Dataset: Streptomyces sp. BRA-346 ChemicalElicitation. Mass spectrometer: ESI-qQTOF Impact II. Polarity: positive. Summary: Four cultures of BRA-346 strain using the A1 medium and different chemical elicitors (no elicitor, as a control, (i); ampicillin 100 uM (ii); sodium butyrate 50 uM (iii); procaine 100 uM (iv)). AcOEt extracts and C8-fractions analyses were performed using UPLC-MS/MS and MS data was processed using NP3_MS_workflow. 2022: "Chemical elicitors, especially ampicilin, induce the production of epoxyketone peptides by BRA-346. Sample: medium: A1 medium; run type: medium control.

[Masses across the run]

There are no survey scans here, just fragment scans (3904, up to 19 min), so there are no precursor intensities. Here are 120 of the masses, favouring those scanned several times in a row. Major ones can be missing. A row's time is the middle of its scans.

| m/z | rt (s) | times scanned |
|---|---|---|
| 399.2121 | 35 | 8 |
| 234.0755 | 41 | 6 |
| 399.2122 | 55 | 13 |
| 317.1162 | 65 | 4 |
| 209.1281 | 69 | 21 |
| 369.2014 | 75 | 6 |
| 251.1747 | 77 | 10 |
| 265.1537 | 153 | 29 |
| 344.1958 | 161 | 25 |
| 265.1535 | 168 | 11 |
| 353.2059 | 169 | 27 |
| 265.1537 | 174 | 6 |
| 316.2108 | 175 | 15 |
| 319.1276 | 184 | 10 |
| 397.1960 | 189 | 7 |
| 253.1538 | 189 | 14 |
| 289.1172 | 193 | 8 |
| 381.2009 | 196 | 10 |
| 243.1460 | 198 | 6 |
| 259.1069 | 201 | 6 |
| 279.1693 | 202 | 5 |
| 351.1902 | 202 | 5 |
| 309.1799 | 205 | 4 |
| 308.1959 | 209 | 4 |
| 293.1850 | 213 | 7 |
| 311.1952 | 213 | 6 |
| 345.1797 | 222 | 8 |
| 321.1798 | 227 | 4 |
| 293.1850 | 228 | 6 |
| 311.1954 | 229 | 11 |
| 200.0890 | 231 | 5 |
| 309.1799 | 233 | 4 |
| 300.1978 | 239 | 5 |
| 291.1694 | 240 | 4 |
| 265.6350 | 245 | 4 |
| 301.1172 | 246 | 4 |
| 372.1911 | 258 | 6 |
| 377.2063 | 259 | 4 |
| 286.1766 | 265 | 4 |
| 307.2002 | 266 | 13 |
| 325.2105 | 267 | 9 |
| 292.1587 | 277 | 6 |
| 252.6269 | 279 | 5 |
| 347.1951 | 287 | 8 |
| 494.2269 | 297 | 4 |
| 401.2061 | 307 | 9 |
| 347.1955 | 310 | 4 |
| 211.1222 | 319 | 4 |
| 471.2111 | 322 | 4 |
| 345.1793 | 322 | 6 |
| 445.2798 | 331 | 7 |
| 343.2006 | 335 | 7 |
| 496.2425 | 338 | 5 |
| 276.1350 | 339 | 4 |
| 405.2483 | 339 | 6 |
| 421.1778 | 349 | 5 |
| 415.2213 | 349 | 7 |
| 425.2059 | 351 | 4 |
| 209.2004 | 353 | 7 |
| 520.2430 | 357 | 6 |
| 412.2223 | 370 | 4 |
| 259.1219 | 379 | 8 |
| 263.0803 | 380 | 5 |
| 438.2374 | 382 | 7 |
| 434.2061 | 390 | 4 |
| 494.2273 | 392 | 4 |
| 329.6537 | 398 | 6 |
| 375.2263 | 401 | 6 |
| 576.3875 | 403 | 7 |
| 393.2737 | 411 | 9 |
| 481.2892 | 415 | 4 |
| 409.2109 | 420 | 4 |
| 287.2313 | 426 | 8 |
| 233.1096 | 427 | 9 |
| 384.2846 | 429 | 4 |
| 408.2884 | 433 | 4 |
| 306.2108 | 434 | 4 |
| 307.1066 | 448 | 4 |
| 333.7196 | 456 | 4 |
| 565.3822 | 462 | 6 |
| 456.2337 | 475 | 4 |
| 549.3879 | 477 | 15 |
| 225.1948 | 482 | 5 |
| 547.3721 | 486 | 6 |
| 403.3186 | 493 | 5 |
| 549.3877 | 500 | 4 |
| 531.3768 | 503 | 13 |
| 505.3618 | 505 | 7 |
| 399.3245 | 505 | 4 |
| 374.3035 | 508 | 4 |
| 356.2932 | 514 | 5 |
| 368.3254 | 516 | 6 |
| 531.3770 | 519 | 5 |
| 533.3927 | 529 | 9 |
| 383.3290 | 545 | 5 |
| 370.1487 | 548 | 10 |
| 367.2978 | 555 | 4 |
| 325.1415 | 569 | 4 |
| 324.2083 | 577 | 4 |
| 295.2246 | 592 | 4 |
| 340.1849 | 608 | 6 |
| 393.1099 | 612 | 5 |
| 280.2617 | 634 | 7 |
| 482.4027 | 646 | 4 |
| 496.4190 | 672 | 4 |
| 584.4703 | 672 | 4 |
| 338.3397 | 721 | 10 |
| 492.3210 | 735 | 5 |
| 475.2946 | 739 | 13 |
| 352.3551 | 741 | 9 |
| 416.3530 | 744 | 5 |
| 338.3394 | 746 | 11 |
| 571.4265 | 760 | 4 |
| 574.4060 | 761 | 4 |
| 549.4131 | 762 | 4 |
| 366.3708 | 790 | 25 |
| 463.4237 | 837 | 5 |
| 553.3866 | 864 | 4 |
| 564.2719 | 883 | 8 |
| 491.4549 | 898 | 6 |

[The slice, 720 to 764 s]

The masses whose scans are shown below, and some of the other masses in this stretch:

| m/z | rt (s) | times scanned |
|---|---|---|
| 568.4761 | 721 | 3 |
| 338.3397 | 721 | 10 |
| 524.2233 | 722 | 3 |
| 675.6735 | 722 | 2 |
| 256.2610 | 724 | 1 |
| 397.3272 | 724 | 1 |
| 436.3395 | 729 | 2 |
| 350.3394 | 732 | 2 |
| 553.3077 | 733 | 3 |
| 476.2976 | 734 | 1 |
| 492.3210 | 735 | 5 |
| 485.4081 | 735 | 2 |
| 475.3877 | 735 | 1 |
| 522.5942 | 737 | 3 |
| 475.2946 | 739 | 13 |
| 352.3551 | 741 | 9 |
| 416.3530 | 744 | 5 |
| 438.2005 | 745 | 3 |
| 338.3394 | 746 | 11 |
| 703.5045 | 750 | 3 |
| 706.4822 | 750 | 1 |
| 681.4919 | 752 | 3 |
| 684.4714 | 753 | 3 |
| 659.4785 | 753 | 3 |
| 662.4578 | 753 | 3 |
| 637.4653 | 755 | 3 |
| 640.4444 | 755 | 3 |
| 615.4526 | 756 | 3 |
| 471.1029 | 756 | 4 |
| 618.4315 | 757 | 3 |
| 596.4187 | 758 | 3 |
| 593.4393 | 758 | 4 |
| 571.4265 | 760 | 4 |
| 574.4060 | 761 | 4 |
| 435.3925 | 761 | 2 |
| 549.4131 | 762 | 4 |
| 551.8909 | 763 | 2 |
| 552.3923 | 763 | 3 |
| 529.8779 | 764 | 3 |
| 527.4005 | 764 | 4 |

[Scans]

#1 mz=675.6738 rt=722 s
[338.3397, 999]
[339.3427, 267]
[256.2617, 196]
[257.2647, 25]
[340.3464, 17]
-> The ion is C44H87N2O2+. (p = 0.96).
Assigned peaks:
- 256.2617 = C16H34NO+
- 338.3397 = C22H44NO+

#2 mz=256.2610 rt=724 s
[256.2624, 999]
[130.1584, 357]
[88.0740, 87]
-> The ion is C16H34NO+. Possibly formed in the source. (p = 0.98).
Assigned peaks:
- 88.0740 = C4H10NO+
- 130.1584 = C8H20N+
- 256.2624 = C16H34NO+ (precursor)

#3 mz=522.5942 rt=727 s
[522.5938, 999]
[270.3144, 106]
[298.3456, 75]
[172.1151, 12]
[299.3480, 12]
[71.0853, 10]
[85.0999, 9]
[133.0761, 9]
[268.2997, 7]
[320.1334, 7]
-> The ion is C36H76N+. (p = 0.99).
Assigned peaks:
- 71.0853 = C5H11+
- 85.0999 = C6H13+
- 268.2997 = C18H38N+
- 270.3144 = C18H40N+
- 298.3456 = C20H44N+
- 522.5938 = C36H76N+ (precursor)

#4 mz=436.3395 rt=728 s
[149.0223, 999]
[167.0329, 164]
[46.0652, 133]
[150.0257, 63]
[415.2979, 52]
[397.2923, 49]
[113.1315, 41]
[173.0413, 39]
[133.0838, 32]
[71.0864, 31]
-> C26H46NO4+; most likely C26H42O4 as [M+NH4]+. No structure assigned. (p = 0.82).
Assigned peaks:
- 113.1315 = C8H17+
- 149.0223 = C8H5O3+
- 167.0329 = C8H7O4+
Ranked candidates for C26H42O4 [M+NH4]+:
- Dinonyl phthalate, CCCCCCCCCOC(=O)c1ccccc1C(=O)OCCCCCCCCC, p=10%
- dinonan-2-yl benzene-1,3-dicarboxylate, CCCCCCCC(C)OC(=O)c1cccc(C(=O)OC(C)CCCCCCC)c1, p=3%
- Di(2,6-dimethyl-4-heptyl) phthalate, CC(C)CC(CC(C)C)OC(=O)c1ccccc1C(=O)OC(CC(C)C)CC(C)C, p=3%
- other, p=84%

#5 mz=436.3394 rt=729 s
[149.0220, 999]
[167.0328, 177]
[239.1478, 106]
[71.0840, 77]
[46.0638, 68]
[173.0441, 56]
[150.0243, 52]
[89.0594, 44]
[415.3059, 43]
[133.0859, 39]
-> C26H46NO4+; most likely C26H42O4 as [M+NH4]+. No structure assigned. (p = 0.81).
Assigned peaks:
- 71.0840 = C5H11+
- 149.0220 = C8H5O3+
- 167.0328 = C8H7O4+
Ranked candidates for C26H42O4 [M+NH4]+:
- Dinonyl phthalate, CCCCCCCCCOC(=O)c1ccccc1C(=O)OCCCCCCCCC, p=10%
- dinonan-2-yl benzene-1,3-dicarboxylate, CCCCCCCC(C)OC(=O)c1cccc(C(=O)OC(C)CCCCCCC)c1, p=3%
- Di(2,6-dimethyl-4-heptyl) phthalate, CC(C)CC(CC(C)C)OC(=O)c1ccccc1C(=O)OC(CC(C)C)CC(C)C, p=3%
- other, p=84%

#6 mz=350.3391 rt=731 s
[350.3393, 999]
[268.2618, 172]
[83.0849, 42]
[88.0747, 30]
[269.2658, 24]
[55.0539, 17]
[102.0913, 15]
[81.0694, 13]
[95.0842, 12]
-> C23H44NO+; most likely C23H43NO as [M+H]+. No structure assigned. (p = 0.83).
Assigned peaks:
- 55.0539 = C4H7+
- 81.0694 = C6H9+
- 83.0849 = C6H11+
- 88.0747 = C4H10NO+
- 95.0842 = C7H11+
- 102.0913 = C5H12NO+
- 268.2618 = C17H34NO+ (C6H10 lost)
- 350.3393 = C23H44NO+ (precursor)

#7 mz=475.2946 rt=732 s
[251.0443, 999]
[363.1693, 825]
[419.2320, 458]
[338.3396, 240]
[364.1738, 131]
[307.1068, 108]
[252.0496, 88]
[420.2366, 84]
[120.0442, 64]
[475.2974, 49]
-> C28H44O4P+; most likely C28H43O4P as [M+H]+. No structure assigned. (p = 0.87).
Assigned peaks:
- 251.0443 = C12H12O4P+
- 307.1068 = C16H20O4P+
- 363.1693 = C20H28O4P+
- 419.2320 = C24H36O4P+ (C4H8 lost)
- 475.2974 = C28H44O4P+ (precursor)

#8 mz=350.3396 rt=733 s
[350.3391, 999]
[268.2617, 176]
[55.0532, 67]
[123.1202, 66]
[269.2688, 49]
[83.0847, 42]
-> Ion formula probably C23H44NO+. (p = 0.81).
Assigned peaks:
- 55.0532 = C4H7+
- 83.0847 = C6H11+
- 268.2617 = C17H34NO+ (C6H10 lost)
- 350.3391 = C23H44NO+ (precursor)
Ranked candidates for C23H43NO [M+H]+:
- N,N-dicyclohexylundecanamide, CCCCCCCCCCC(=O)N(C1CCCCC1)C1CCCCC1, p=14%
- other, p=86%

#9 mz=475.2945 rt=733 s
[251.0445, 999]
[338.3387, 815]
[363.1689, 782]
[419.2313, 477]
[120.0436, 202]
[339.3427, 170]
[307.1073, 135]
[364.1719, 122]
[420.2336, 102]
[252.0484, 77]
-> C28H44O4P+; most likely C28H43O4P as [M+H]+. No structure assigned. (p = 0.97).
Assigned peaks:
- 251.0445 = C12H12O4P+
- 307.1073 = C16H20O4P+
- 363.1689 = C20H28O4P+
- 419.2313 = C24H36O4P+ (C4H8 lost)
Ranked candidates for C28H43O4P [M+H]+:
- bis(2,4-ditert-butylphenyl) hydrogen phosphate, CC(C)(C)c1ccc(OP(=O)(O)Oc2ccc(C(C)(C)C)cc2C(C)(C)C)c(C(C)(C)C)c1, p=35%
- CC(C)(C)CC(C)(C)c1ccc(OP(=O)(O)Oc2ccc(C(C)(C)CC(C)(C)C)cc2)cc1, p=5%
- other, p=60%

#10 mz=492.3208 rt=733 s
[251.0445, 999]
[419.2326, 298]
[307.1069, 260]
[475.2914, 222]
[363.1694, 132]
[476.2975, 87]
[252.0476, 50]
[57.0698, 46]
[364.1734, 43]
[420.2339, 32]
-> Comes out with scan 7, and the two masses fit one molecule, C28H43O4P, as [M+H]+ there and [M+NH4]+ here. [M+NH4]+ of C28H43O4P; best candidate, uncertain: bis(2,4-ditert-butylphenyl) hydrogen phosphate, CC(C)(C)c1ccc(OP(=O)(O)Oc2ccc(C(C)(C)C)cc2C(C)(C)C)c(C(C)(C)C)c1. (p = 0.61).
Assigned peaks:
- 57.0698 = C4H9+
- 251.0445 = C12H12O4P+
- 307.1069 = C16H20O4P+
- 363.1694 = C20H28O4P+
- 419.2326 = C24H36O4P+ (C4H11N lost)
- 475.2914 = C28H44O4P+ (NH3 lost)
Ranked candidates for C28H43O4P [M+NH4]+:
- bis(2,4-ditert-butylphenyl) hydrogen phosphate, CC(C)(C)c1ccc(OP(=O)(O)Oc2ccc(C(C)(C)C)cc2C(C)(C)C)c(C(C)(C)C)c1, p=61%
- bis(2,6-ditert-butylphenyl) hydrogen phosphate, CC(C)(C)c1cccc(C(C)(C)C)c1OP(=O)(O)Oc1c(C(C)(C)C)cccc1C(C)(C)C, p=4%
- bis(3,5-ditert-butylphenyl) hydrogen phosphate, CC(C)(C)c1cc(OP(=O)(O)Oc2cc(C(C)(C)C)cc(C(C)(C)C)c2)cc(C(C)(C)C)c1, p=3%
- other, p=32%

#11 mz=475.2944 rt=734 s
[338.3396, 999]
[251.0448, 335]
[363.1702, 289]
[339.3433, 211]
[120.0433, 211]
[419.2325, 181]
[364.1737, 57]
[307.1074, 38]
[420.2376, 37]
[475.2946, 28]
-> Comes out with scan 10, and the two masses fit one molecule, C28H43O4P, as [M+NH4]+ there and [M+H]+ here. That would make the ion C28H44O4P+.

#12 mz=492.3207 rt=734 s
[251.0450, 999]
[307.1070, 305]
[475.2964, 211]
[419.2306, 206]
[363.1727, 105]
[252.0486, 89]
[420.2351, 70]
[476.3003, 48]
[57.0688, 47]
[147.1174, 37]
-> Elutes with scan 7, and the two masses fit one molecule, C28H43O4P, as [M+H]+ there and [M+NH4]+ here. [M+NH4]+ of C28H43O4P; best candidate, uncertain: bis(2,4-ditert-butylphenyl) hydrogen phosphate, CC(C)(C)c1ccc(OP(=O)(O)Oc2ccc(C(C)(C)C)cc2C(C)(C)C)c(C(C)(C)C)c1. (p = 0.61).
Assigned peaks:
- 57.0688 = C4H9+
- 251.0450 = C12H12O4P+
- 307.1070 = C16H20O4P+
- 363.1727 = C20H28O4P+
- 419.2306 = C24H36O4P+ (C4H11N lost)
- 475.2964 = C28H44O4P+ (NH3 lost)
Ranked candidates for C28H43O4P [M+NH4]+:
- bis(2,4-ditert-butylphenyl) hydrogen phosphate, CC(C)(C)c1ccc(OP(=O)(O)Oc2ccc(C(C)(C)C)cc2C(C)(C)C)c(C(C)(C)C)c1, p=61%
- bis(2,6-ditert-butylphenyl) hydrogen phosphate, CC(C)(C)c1cccc(C(C)(C)C)c1OP(=O)(O)Oc1c(C(C)(C)C)cccc1C(C)(C)C, p=4%
- bis(3,5-ditert-butylphenyl) hydrogen phosphate, CC(C)(C)c1cc(OP(=O)(O)Oc2cc(C(C)(C)C)cc(C(C)(C)C)c2)cc(C(C)(C)C)c1, p=3%
- other, p=32%

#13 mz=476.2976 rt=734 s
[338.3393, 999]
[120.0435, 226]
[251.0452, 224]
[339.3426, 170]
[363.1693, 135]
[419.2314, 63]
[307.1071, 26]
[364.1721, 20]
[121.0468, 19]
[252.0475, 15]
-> The ion is C28H44O4P+. What was isolated is the M+1 isotope of that ion.

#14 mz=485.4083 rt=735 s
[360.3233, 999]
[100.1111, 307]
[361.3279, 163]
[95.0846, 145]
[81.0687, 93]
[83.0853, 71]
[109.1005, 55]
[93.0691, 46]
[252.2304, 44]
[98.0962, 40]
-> By mass alone: 109.1005 C8H13+, 100.1111 C6H14N+, 95.0846 C7H11+, 83.0853 C6H11+.

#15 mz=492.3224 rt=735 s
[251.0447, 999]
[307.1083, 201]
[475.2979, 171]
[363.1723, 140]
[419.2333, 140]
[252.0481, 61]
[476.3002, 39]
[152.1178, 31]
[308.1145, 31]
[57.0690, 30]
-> Appears at about the same time as scan 7, and together they fit one molecule, C28H43O4P, as [M+H]+ there and [M+NH4]+ here. [M+NH4]+ of C28H43O4P; best candidate, uncertain: bis(2,4-ditert-butylphenyl) hydrogen phosphate, CC(C)(C)c1ccc(OP(=O)(O)Oc2ccc(C(C)(C)C)cc2C(C)(C)C)c(C(C)(C)C)c1. (p = 0.61).
Assigned peaks:
- 251.0447 = C12H12O4P+
- 307.1083 = C16H20O4P+
- 363.1723 = C20H28O4P+
- 419.2333 = C24H36O4P+ (C4H11N lost)
- 475.2979 = C28H44O4P+ (NH3 lost)
Ranked candidates for C28H43O4P [M+NH4]+:
- bis(2,4-ditert-butylphenyl) hydrogen phosphate, CC(C)(C)c1ccc(OP(=O)(O)Oc2ccc(C(C)(C)C)cc2C(C)(C)C)c(C(C)(C)C)c1, p=61%
- bis(2,6-ditert-butylphenyl) hydrogen phosphate, CC(C)(C)c1cccc(C(C)(C)C)c1OP(=O)(O)Oc1c(C(C)(C)C)cccc1C(C)(C)C, p=4%
- bis(3,5-ditert-butylphenyl) hydrogen phosphate, CC(C)(C)c1cc(OP(=O)(O)Oc2cc(C(C)(C)C)cc(C(C)(C)C)c2)cc(C(C)(C)C)c1, p=3%
- other, p=32%

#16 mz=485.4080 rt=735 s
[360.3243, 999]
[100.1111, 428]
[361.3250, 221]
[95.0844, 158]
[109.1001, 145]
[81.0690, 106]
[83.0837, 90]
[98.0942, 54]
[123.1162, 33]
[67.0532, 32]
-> Formula candidates: C31H53N2O2+ 0.57. If right, neutral C31H52N2O2, [M+H]+. If C31H53N2O2+: fragment formulas: 360.3243 C24H42NO+, 109.1001 C8H13+, 100.1111 C6H14N+, 95.0844 C7H11+, 81.0690 C6H9+.

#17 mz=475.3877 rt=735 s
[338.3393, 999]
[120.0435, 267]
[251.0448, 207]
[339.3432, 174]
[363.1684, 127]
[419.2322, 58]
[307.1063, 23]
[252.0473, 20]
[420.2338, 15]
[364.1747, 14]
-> Ion formula probably C29H51N2O3+. (p = 0.85).
Assigned peaks:
- 338.3393 = C22H44NO+
Ranked candidates for C29H50N2O3 [M+H]+:
- 6-[(4-aminobenzoyl)-hexadecylamino]hexanoic acid, CCCCCCCCCCCCCCCCN(CCCCCC(=O)O)C(=O)c1ccc(N)cc1, p=11%
- other, p=89%

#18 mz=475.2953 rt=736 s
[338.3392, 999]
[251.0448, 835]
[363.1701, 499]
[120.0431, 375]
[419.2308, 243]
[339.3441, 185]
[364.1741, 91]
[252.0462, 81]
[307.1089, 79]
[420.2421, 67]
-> Comes out with scan 10, and the two masses fit one molecule, C28H43O4P, as [M+NH4]+ there and [M+H]+ here. The ion is then C28H44O4P+.
Assigned peaks:
- 251.0448 = C12H12O4P+
- 307.1089 = C16H20O4P+
- 363.1701 = C20H28O4P+
- 419.2308 = C24H36O4P+ (C4H8 lost)
Ranked candidates for C28H43O4P [M+H]+:
- bis(2,4-ditert-butylphenyl) hydrogen phosphate, CC(C)(C)c1ccc(OP(=O)(O)Oc2ccc(C(C)(C)C)cc2C(C)(C)C)c(C(C)(C)C)c1, p=35%
- CC(C)(C)CC(C)(C)c1ccc(OP(=O)(O)Oc2ccc(C(C)(C)CC(C)(C)C)cc2)cc1, p=5%
- other, p=60%

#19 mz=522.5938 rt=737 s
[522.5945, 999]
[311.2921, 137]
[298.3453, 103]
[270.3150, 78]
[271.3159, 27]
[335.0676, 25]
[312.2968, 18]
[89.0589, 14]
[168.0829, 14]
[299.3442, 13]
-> Ion formula probably C36H76N+.

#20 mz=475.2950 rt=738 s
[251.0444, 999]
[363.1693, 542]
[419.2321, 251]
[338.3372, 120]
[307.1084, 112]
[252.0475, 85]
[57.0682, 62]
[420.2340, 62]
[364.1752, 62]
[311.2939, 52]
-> Elutes with scan 10, and the two masses fit one molecule, C28H43O4P, as [M+NH4]+ there and [M+H]+ here. So this ion is probably C28H44O4P+.
Assigned peaks:
- 251.0444 = C12H12O4P+
- 307.1084 = C16H20O4P+
- 363.1693 = C20H28O4P+
- 419.2321 = C24H36O4P+ (C4H8 lost)

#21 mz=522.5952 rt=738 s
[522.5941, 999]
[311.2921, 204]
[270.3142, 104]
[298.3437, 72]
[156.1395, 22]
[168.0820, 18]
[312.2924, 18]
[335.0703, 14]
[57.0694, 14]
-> Ion formula probably C36H76N+.

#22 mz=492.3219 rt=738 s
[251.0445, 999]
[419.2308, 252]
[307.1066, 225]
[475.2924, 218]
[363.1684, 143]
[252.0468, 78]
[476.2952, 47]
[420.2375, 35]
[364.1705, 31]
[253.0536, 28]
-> Appears at about the same time as scan 7, and the two masses fit one molecule, C28H43O4P, as [M+H]+ there and [M+NH4]+ here. [M+NH4]+ of C28H43O4P; best candidate, uncertain: bis(2,4-ditert-butylphenyl) hydrogen phosphate, CC(C)(C)c1ccc(OP(=O)(O)Oc2ccc(C(C)(C)C)cc2C(C)(C)C)c(C(C)(C)C)c1. (p = 0.61).
Assigned peaks:
- 251.0445 = C12H12O4P+
- 307.1066 = C16H20O4P+
- 363.1684 = C20H28O4P+
- 419.2308 = C24H36O4P+ (C4H11N lost)
- 475.2924 = C28H44O4P+ (NH3 lost)
Ranked candidates for C28H43O4P [M+NH4]+:
- bis(2,4-ditert-butylphenyl) hydrogen phosphate, CC(C)(C)c1ccc(OP(=O)(O)Oc2ccc(C(C)(C)C)cc2C(C)(C)C)c(C(C)(C)C)c1, p=61%
- bis(2,6-ditert-butylphenyl) hydrogen phosphate, CC(C)(C)c1cccc(C(C)(C)C)c1OP(=O)(O)Oc1c(C(C)(C)C)cccc1C(C)(C)C, p=4%
- bis(3,5-ditert-butylphenyl) hydrogen phosphate, CC(C)(C)c1cc(OP(=O)(O)Oc2cc(C(C)(C)C)cc(C(C)(C)C)c2)cc(C(C)(C)C)c1, p=3%
- other, p=32%

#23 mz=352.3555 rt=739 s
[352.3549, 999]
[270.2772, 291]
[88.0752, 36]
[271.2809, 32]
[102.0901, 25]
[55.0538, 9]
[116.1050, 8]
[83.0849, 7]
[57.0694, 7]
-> [M+H]+ of C23H45NO; a weak lead is N-cyclohexylheptadecanamide, CCCCCCCCCCCCCCCCC(=O)NC1CCCCC1 or something close to it. (p = 0.68).
Assigned peaks:
- 88.0752 = C4H10NO+
- 102.0901 = C5H12NO+
- 270.2772 = C17H36NO+ (C6H10 lost)
- 352.3549 = C23H46NO+ (precursor)

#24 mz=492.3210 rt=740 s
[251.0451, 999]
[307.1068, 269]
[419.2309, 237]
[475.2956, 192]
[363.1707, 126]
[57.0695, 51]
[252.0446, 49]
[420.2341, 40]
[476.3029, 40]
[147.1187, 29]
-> Comes out with scan 7, and together they fit one molecule, C28H43O4P, as [M+H]+ there and [M+NH4]+ here. [M+NH4]+ of C28H43O4P; best candidate, uncertain: bis(2,4-ditert-butylphenyl) hydrogen phosphate, CC(C)(C)c1ccc(OP(=O)(O)Oc2ccc(C(C)(C)C)cc2C(C)(C)C)c(C(C)(C)C)c1. (p = 0.61).
Assigned peaks:
- 57.0695 = C4H9+
- 251.0451 = C12H12O4P+
- 307.1068 = C16H20O4P+
- 363.1707 = C20H28O4P+
- 419.2309 = C24H36O4P+ (C4H11N lost)
- 475.2956 = C28H44O4P+ (NH3 lost)
Ranked candidates for C28H43O4P [M+NH4]+:
- bis(2,4-ditert-butylphenyl) hydrogen phosphate, CC(C)(C)c1ccc(OP(=O)(O)Oc2ccc(C(C)(C)C)cc2C(C)(C)C)c(C(C)(C)C)c1, p=61%
- bis(2,6-ditert-butylphenyl) hydrogen phosphate, CC(C)(C)c1cccc(C(C)(C)C)c1OP(=O)(O)Oc1c(C(C)(C)C)cccc1C(C)(C)C, p=4%
- bis(3,5-ditert-butylphenyl) hydrogen phosphate, CC(C)(C)c1cc(OP(=O)(O)Oc2cc(C(C)(C)C)cc(C(C)(C)C)c2)cc(C(C)(C)C)c1, p=3%
- other, p=32%

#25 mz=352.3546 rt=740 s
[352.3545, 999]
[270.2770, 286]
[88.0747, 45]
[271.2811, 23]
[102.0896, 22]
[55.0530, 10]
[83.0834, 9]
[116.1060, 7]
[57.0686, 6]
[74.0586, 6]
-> [M+H]+ of C23H45NO; a weak lead is N-cyclohexylheptadecanamide, CCCCCCCCCCCCCCCCC(=O)NC1CCCCC1 or something close to it. (p = 0.68).
Assigned peaks:
- 88.0747 = C4H10NO+
- 102.0896 = C5H12NO+
- 270.2770 = C17H36NO+ (C6H10 lost)
- 352.3545 = C23H46NO+ (precursor)

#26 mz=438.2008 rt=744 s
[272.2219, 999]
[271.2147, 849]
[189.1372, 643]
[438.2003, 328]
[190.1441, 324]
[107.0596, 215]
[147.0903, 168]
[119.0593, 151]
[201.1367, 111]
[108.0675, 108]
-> Formula candidates: C24H28N3O5+ 0.33. By mass alone: 119.0593 C7H7N2+, 107.0596 C6H7N2+.

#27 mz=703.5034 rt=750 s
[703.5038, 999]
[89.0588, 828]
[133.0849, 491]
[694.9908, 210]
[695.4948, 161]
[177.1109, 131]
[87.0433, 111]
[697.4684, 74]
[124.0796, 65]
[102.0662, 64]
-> By mass alone: 89.0588 C4H9O2+, 87.0433 C4H7O2+.

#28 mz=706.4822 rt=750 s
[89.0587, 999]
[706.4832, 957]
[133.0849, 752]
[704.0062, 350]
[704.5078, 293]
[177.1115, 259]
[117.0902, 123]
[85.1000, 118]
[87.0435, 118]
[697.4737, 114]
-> By mass alone: 89.0587 C4H9O2+, 87.0435 C4H7O2+, 85.1000 C6H13+.

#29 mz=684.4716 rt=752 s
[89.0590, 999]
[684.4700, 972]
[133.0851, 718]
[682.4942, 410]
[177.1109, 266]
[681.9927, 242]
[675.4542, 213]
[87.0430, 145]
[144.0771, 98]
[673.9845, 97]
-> By mass alone: 89.0590 C4H9O2+, 87.0430 C4H7O2+.

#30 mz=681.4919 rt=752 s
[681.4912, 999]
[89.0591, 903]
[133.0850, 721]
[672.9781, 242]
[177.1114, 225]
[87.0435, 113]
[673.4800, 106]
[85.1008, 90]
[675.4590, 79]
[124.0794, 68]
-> Formula candidates: C39H69O9+ 0.15. By mass alone: 89.0591 C4H9O2+, 87.0435 C4H7O2+, 85.1008 C6H13+.

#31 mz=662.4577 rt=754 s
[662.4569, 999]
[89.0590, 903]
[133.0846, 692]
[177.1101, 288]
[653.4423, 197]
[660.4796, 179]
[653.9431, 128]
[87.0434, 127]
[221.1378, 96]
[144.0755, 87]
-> By mass alone: 89.0590 C4H9O2+, 87.0434 C4H7O2+.

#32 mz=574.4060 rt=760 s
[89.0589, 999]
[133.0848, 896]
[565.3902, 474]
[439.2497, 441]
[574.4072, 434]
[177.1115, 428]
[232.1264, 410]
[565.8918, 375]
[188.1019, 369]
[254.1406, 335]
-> By mass alone: 89.0589 C4H9O2+.

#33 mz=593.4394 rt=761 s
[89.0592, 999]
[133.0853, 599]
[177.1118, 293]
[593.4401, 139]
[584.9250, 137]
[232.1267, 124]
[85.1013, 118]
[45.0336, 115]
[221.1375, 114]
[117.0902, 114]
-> By mass alone: 89.0592 C4H9O2+, 85.1013 C6H13+, 45.0336 C2H5O+.

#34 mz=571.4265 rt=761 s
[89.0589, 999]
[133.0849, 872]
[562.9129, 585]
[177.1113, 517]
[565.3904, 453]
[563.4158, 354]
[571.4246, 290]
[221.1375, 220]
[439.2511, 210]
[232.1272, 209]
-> By mass alone: 89.0589 C4H9O2+.

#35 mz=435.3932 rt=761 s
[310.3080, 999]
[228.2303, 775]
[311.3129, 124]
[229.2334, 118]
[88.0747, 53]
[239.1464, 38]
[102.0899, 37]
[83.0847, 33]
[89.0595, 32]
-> Ion formula probably C27H51N2O2+. (p = 0.69).
Assigned peaks:
- 88.0747 = C4H10NO+
- 228.2303 = C14H30NO+
- 310.3080 = C20H40NO+
Ranked candidates for C27H50N2O2 [M+H]+:
- CCCCCCCCCCCCCC(=O)N(C(=O)NC1CCCCC1)C1CCCCC1 (in silico), p=17%
- other, p=83%

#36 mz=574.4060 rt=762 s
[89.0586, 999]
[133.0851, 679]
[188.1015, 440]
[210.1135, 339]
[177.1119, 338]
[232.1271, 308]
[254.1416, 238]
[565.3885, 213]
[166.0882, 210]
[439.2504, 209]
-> By mass alone: 89.0586 C4H9O2+.

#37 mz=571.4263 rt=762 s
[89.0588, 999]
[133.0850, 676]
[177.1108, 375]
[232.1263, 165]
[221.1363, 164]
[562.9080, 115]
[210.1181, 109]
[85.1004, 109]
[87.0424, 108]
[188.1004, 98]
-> By mass alone: 89.0588 C4H9O2+, 87.0424 C4H7O2+, 85.1004 C6H13+.

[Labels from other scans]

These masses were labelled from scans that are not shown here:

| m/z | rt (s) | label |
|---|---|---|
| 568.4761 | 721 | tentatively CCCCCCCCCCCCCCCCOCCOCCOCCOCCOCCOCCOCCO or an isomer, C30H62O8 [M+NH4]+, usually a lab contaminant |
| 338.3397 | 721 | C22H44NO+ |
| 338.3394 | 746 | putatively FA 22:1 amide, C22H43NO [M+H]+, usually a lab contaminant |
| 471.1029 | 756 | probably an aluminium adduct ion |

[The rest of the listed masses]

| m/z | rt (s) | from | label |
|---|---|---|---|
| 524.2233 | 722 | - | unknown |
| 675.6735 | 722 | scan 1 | C44H87N2O2+ |
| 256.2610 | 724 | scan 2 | probably C16H34NO+ |
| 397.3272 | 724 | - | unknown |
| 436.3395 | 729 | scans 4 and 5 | probably C26H42O4 [M+NH4]+ |
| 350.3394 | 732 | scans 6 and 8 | probably C23H43NO [M+H]+ |
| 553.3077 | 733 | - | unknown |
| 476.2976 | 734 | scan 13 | perhaps an isotope peak of C28H44O4P+ |
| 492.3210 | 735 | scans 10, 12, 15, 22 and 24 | tentatively bis(2,4-ditert-butylphenyl) hydrogen phosphate, C28H43O4P [M+NH4]+, usually a lab contaminant |
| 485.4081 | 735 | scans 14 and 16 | unknown |
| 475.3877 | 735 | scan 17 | tentatively C29H51N2O3+ |
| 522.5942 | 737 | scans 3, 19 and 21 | C36H76N+ |
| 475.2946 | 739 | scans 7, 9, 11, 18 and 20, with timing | probably [M+H]+ of the molecule that gives 492.3210 (C28H43O4P), usually a lab contaminant |
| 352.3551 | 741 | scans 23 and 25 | tentatively N-cyclohexylheptadecanamide or an isomer, C23H45NO [M+H]+ |
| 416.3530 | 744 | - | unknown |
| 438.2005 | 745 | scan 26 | unknown |
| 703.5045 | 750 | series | probably an ethoxylated polymer, one of a series with steps of C2H4O |
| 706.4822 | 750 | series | probably an ethoxylated polymer, one of a series with steps of C2H4O |
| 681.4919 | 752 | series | probably an ethoxylated polymer, one of a series with steps of C2H4O |
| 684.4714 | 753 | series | probably an ethoxylated polymer, one of a series with steps of C2H4O |
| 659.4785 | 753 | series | probably an ethoxylated polymer, one of a series with steps of C2H4O |
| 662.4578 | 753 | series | probably an ethoxylated polymer, one of a series with steps of C2H4O |
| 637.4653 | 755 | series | probably an ethoxylated polymer, one of a series with steps of C2H4O |
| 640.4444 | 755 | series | probably an ethoxylated polymer, one of a series with steps of C2H4O |
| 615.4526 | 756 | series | probably an ethoxylated polymer, one of a series with steps of C2H4O |
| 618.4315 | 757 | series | probably an ethoxylated polymer, one of a series with steps of C2H4O |
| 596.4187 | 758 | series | probably an ethoxylated polymer, one of a series with steps of C2H4O |
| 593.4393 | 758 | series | probably an ethoxylated polymer, one of a series with steps of C2H4O |
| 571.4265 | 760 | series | probably an ethoxylated polymer, one of a series with steps of C2H4O |
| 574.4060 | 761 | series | probably an ethoxylated polymer, one of a series with steps of C2H4O |
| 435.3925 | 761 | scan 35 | tentatively C27H51N2O2+ |
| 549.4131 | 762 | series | probably an ethoxylated polymer, one of a series with steps of C2H4O |
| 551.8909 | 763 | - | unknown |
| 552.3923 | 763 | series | probably an ethoxylated polymer, one of a series with steps of C2H4O |
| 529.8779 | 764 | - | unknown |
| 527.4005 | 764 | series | probably an ethoxylated polymer, one of a series with steps of C2H4O |

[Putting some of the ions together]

- At 735 s, 2 masses probably come from one molecule, tentatively bis(2,4-ditert-butylphenyl) hydrogen phosphate (C28H43O4P), usually a lab contaminant: 492.3210 [M+NH4]+ and 475.2946 [M+H]+.